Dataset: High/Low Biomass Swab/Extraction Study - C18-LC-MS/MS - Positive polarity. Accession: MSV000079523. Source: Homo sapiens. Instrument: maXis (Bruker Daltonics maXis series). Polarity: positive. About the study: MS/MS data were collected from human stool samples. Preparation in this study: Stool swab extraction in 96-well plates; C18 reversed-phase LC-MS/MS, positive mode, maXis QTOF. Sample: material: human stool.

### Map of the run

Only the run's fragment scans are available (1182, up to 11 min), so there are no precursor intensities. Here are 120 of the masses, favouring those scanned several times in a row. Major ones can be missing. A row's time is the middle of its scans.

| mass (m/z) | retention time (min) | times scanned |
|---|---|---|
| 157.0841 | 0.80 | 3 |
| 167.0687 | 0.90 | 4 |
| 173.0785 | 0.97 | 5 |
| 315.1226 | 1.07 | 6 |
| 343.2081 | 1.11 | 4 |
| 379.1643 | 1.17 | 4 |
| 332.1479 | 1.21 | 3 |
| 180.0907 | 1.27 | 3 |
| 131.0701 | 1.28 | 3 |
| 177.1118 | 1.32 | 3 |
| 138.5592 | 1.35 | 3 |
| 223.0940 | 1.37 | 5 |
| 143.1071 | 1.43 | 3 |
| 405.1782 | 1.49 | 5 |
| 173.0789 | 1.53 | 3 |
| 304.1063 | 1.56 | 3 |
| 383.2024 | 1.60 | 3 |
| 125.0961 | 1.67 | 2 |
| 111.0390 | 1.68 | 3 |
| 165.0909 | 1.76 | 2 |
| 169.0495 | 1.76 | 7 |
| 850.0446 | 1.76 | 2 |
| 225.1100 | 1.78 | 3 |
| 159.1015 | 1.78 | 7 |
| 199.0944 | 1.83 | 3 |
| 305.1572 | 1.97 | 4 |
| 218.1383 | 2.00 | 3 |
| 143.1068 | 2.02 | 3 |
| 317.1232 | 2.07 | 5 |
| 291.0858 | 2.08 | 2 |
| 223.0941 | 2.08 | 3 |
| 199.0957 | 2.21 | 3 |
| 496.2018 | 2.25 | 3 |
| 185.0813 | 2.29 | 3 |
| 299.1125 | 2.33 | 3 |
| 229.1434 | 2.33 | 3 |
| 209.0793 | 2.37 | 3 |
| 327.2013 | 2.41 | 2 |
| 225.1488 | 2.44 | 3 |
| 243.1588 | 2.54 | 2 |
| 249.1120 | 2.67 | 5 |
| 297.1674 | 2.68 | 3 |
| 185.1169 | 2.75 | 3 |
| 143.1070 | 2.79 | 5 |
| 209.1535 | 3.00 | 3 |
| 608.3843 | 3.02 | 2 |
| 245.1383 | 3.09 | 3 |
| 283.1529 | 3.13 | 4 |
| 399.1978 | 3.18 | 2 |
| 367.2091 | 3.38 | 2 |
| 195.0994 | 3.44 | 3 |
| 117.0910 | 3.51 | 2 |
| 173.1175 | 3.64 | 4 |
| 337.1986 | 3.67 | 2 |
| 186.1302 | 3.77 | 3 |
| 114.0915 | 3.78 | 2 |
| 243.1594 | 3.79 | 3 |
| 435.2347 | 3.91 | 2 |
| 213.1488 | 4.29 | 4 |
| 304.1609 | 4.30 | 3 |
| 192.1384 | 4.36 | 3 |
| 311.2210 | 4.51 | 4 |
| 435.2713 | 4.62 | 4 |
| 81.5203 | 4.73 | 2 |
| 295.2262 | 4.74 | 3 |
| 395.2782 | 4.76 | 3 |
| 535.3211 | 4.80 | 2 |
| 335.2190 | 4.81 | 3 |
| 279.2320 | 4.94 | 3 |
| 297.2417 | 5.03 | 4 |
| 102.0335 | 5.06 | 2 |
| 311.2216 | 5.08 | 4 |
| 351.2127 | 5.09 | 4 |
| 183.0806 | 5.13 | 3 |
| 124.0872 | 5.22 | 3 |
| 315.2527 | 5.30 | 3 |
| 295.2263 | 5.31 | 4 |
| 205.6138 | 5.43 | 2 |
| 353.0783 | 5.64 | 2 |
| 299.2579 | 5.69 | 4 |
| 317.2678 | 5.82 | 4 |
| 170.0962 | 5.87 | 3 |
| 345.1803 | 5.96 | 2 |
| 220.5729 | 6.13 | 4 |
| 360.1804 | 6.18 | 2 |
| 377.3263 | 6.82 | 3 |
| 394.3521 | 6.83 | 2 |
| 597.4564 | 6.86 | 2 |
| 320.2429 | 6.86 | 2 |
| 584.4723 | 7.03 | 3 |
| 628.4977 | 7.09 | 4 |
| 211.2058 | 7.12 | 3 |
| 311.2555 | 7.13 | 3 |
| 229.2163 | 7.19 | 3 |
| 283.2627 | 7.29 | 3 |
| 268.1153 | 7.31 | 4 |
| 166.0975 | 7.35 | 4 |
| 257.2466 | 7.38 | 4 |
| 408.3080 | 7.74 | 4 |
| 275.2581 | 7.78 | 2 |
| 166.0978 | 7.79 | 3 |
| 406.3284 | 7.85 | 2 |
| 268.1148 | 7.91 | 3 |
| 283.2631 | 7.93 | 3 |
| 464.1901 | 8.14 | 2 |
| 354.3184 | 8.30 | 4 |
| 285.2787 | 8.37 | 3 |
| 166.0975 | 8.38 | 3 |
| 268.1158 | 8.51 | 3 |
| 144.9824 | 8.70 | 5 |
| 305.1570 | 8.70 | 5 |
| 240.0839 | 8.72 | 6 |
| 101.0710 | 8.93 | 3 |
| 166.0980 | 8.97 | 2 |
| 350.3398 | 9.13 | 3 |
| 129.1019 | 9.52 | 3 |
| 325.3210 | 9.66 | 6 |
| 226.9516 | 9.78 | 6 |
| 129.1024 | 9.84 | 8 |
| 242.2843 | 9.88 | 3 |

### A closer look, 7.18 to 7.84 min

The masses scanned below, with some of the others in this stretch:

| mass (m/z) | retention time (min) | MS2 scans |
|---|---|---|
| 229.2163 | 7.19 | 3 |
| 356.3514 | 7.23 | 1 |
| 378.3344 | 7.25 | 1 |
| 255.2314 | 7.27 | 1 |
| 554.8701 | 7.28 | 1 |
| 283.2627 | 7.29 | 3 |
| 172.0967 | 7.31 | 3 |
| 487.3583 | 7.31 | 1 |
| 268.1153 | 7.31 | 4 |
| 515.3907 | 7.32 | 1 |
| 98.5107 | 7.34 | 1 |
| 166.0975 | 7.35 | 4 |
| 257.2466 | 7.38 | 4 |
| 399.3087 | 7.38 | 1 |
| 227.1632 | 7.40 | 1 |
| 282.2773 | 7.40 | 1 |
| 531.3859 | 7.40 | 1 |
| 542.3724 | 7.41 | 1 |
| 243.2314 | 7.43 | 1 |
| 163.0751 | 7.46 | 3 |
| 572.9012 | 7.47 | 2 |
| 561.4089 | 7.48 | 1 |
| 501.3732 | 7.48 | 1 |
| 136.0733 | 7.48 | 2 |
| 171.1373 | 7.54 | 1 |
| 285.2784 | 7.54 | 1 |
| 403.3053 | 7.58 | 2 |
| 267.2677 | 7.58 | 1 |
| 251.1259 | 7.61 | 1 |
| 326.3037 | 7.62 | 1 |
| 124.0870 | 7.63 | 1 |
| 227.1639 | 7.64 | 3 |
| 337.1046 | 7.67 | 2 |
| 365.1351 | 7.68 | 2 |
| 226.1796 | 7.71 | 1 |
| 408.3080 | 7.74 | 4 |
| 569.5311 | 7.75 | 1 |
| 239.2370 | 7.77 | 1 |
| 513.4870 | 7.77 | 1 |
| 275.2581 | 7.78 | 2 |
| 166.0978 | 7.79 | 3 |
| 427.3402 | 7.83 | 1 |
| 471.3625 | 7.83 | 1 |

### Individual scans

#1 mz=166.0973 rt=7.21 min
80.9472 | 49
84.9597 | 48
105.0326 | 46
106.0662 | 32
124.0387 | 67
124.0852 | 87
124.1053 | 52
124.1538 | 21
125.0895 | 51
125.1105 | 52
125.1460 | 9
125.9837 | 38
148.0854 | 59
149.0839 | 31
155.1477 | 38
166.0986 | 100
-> The ion is C8H12N3O+. This scan alone may not settle the call. Some main peaks are unassigned, so the spectrum may be mixed.

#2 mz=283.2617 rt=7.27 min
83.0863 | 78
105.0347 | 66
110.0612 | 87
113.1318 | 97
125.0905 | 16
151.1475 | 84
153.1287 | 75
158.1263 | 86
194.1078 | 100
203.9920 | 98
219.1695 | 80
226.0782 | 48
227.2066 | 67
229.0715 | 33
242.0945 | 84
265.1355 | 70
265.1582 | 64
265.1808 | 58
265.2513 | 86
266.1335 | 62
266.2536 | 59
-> Mass differences fit H2O to 265.2513. Small ions: 113.1318 C8H17+, 83.0863 C6H11+.

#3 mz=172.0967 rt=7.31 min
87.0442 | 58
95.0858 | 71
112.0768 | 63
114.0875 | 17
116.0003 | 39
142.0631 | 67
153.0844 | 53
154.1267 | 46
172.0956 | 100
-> Tentative composition C8H14NO3+. Confidence 0.64.
Peaks: m/z 87.0442 C4H7O2+ loss of C4H7NO | m/z 95.0858 C7H11+ loss of CH3NO3 | m/z 112.0768 C6H10NO+ loss of C2H4O2 | m/z 172.0956 C8H14NO3+ precursor

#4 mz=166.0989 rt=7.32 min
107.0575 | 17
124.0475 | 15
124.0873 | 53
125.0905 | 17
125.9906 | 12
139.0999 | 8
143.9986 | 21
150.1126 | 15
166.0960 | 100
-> Tentative composition C8H12N3O+. This scan alone may not settle the call.

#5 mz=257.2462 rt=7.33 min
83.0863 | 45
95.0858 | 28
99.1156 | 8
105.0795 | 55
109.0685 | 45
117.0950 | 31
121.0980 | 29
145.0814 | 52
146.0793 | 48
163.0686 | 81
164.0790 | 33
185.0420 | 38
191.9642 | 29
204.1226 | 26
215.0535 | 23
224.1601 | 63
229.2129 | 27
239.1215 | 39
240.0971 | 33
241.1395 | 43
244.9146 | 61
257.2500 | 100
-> Tentative composition C16H33O2+. This scan alone may not settle the call. Some main peaks are unassigned, so the spectrum may be mixed.

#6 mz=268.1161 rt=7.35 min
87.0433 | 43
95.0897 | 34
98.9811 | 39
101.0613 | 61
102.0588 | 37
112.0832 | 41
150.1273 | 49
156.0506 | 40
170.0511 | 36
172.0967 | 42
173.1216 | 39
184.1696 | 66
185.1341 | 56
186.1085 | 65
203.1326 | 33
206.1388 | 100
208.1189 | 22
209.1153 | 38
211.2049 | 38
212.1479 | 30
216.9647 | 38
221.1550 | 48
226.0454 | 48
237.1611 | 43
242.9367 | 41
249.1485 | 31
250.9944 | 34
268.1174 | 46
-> Small ions: 101.0613 C5H9O2+, 87.0433 C4H7O2+.

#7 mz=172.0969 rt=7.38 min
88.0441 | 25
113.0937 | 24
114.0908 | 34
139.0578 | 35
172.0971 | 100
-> Tentative composition C8H14NO3+. This scan alone may not settle the call.

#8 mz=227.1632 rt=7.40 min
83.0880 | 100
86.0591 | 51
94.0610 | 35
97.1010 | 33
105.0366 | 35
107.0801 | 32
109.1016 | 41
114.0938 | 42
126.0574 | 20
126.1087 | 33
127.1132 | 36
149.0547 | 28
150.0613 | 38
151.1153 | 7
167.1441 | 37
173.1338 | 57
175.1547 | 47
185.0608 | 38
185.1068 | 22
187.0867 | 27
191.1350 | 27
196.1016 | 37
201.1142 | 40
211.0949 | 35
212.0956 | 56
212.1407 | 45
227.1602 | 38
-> Small ions: 109.1016 C8H13+, 97.1010 C7H13+.

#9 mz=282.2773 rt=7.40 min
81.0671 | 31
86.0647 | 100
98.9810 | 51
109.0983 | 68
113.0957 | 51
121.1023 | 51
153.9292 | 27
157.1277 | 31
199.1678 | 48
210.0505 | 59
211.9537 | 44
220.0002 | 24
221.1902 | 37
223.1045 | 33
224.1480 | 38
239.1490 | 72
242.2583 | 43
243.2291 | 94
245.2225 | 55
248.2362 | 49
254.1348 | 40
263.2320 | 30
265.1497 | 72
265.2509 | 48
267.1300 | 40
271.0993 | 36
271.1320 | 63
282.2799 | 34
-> Tentative composition C18H36NO+. This scan alone may not settle the call. Some main peaks are unassigned, so the spectrum may be mixed.

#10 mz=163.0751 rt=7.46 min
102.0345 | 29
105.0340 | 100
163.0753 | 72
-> C10H11O2+; most likely C10H10O2 as [M+H]+. No structure assigned. This scan alone may not settle the call. Confidence 0.72.
Peaks: m/z 105.0340 C7H5O+ loss of C3H6O | m/z 163.0753 C10H11O2+ precursor
Possible structures for C10H10O2 [M+H]+ (probability): 0.20 Allyl benzoate, C=CCOC(=O)c1ccccc1 | 0.11 Benzoylacetone, CC(=O)CC(=O)c1ccccc1 | 0.08 1-(7-methoxycyclohepta-1,3,4,6-tetraen-1-yl)ethanone, COC1=CC=C=CC=C1C(C)=O | 0.61 something else

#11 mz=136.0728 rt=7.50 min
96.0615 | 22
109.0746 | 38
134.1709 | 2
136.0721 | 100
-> Tentative composition C6H11NNaO+. This scan alone may not settle the call.

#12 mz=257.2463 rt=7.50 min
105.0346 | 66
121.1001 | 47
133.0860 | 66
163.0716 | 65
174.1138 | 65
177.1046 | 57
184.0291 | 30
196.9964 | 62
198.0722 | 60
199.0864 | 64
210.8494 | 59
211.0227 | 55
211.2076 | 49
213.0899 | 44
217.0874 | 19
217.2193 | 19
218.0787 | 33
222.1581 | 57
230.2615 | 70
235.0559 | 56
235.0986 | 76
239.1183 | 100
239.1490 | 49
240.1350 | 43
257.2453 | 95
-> Tentative composition C16H33O2+. This scan alone may not settle the call. Some main peaks are unassigned, so the spectrum may be mixed.

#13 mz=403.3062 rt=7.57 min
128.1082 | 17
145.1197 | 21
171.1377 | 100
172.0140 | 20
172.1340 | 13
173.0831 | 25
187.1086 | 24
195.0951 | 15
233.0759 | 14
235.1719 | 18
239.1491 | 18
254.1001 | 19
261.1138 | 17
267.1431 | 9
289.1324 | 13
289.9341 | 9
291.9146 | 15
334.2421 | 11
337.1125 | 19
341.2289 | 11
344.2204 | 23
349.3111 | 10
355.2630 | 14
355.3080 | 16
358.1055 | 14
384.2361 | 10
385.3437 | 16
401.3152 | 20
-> Tentative composition C22H43O6+. This scan alone may not settle the call. Some main peaks are unassigned, so the spectrum may be mixed.

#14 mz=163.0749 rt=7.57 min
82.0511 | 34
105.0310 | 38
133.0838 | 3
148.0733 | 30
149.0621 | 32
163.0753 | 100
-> The ion is C10H11O2+. This scan alone may not settle the call.

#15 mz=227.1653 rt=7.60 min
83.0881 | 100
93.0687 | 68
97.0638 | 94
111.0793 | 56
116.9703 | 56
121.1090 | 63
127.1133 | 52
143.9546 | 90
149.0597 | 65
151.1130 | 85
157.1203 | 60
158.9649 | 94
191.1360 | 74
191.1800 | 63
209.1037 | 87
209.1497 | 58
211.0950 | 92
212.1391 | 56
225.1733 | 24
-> Small ions: 151.1130 C10H15O+, 127.1133 C8H15O+.

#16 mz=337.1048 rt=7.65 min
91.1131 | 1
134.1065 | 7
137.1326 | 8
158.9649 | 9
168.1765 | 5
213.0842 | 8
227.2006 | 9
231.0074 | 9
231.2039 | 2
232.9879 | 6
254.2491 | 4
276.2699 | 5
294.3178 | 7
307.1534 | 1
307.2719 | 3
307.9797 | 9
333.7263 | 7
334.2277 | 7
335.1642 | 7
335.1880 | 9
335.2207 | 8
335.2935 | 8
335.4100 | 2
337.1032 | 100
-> Tentative composition C18H18NaO5+. Another ion of the same compound would help confirm this.

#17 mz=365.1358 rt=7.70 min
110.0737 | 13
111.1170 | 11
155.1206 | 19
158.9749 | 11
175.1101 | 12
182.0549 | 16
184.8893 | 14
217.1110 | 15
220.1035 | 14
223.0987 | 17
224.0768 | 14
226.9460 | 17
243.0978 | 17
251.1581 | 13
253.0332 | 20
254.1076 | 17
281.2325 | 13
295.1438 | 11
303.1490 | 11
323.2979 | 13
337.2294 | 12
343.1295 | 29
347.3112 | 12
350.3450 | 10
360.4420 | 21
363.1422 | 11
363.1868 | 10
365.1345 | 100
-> The ion is C20H22NaO5+. Another ion of the same compound would help confirm this.

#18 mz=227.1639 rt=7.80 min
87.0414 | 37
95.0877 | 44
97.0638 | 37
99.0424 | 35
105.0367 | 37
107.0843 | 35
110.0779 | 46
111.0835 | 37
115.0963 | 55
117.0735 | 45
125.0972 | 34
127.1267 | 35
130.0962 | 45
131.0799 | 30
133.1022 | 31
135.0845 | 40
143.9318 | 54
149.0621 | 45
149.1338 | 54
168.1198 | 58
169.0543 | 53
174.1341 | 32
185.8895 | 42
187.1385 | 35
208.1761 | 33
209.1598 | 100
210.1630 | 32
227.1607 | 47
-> Small ions: 149.1338 C11H17+.

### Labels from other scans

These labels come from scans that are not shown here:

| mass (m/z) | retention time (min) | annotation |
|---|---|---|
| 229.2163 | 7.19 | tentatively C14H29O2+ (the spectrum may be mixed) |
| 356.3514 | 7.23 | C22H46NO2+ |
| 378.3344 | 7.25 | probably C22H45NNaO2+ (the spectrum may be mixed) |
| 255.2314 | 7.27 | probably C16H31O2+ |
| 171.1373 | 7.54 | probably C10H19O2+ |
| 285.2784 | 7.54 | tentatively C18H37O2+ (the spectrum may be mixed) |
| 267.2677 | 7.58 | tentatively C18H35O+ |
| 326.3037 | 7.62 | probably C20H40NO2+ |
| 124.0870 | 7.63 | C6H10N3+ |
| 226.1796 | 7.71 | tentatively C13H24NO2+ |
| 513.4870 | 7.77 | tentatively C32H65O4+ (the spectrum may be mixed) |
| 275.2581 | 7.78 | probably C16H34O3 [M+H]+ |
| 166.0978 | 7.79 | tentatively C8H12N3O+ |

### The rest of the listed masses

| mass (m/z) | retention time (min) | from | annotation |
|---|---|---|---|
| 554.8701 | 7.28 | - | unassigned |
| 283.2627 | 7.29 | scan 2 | unassigned |
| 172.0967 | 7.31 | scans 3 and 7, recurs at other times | tentatively C8H14NO3+ (perhaps background, or a peak's tail) |
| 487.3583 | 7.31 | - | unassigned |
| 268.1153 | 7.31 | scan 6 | unassigned |
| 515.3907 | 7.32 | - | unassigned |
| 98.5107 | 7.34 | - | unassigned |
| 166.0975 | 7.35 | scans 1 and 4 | probably C8H12N3O+ (the spectrum may be mixed) |
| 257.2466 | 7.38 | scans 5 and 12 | tentatively C16H33O2+ (the spectrum may be mixed) |
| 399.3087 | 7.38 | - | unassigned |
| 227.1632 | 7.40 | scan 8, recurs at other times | unassigned (perhaps background, or a peak's tail) |
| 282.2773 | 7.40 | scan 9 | tentatively C18H36NO+ (the spectrum may be mixed) |
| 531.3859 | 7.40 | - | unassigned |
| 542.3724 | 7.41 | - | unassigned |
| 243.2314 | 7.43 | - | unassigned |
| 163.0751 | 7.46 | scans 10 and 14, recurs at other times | probably C10H10O2 [M+H]+ (perhaps background, or a peak's tail) |
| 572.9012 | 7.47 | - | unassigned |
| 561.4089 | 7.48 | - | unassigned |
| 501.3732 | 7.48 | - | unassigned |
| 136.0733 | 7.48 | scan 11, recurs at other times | tentatively C6H11NNaO+ (perhaps background, or a peak's tail) |
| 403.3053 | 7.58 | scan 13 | tentatively C22H43O6+ (the spectrum may be mixed) |
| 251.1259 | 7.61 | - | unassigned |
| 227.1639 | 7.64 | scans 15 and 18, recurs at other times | unassigned (perhaps background, or a peak's tail) |
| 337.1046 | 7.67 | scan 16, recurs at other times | tentatively C18H18NaO5+ (perhaps background, or a peak's tail) |
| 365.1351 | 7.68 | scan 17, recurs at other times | probably C20H22NaO5+ (perhaps background, or a peak's tail) |
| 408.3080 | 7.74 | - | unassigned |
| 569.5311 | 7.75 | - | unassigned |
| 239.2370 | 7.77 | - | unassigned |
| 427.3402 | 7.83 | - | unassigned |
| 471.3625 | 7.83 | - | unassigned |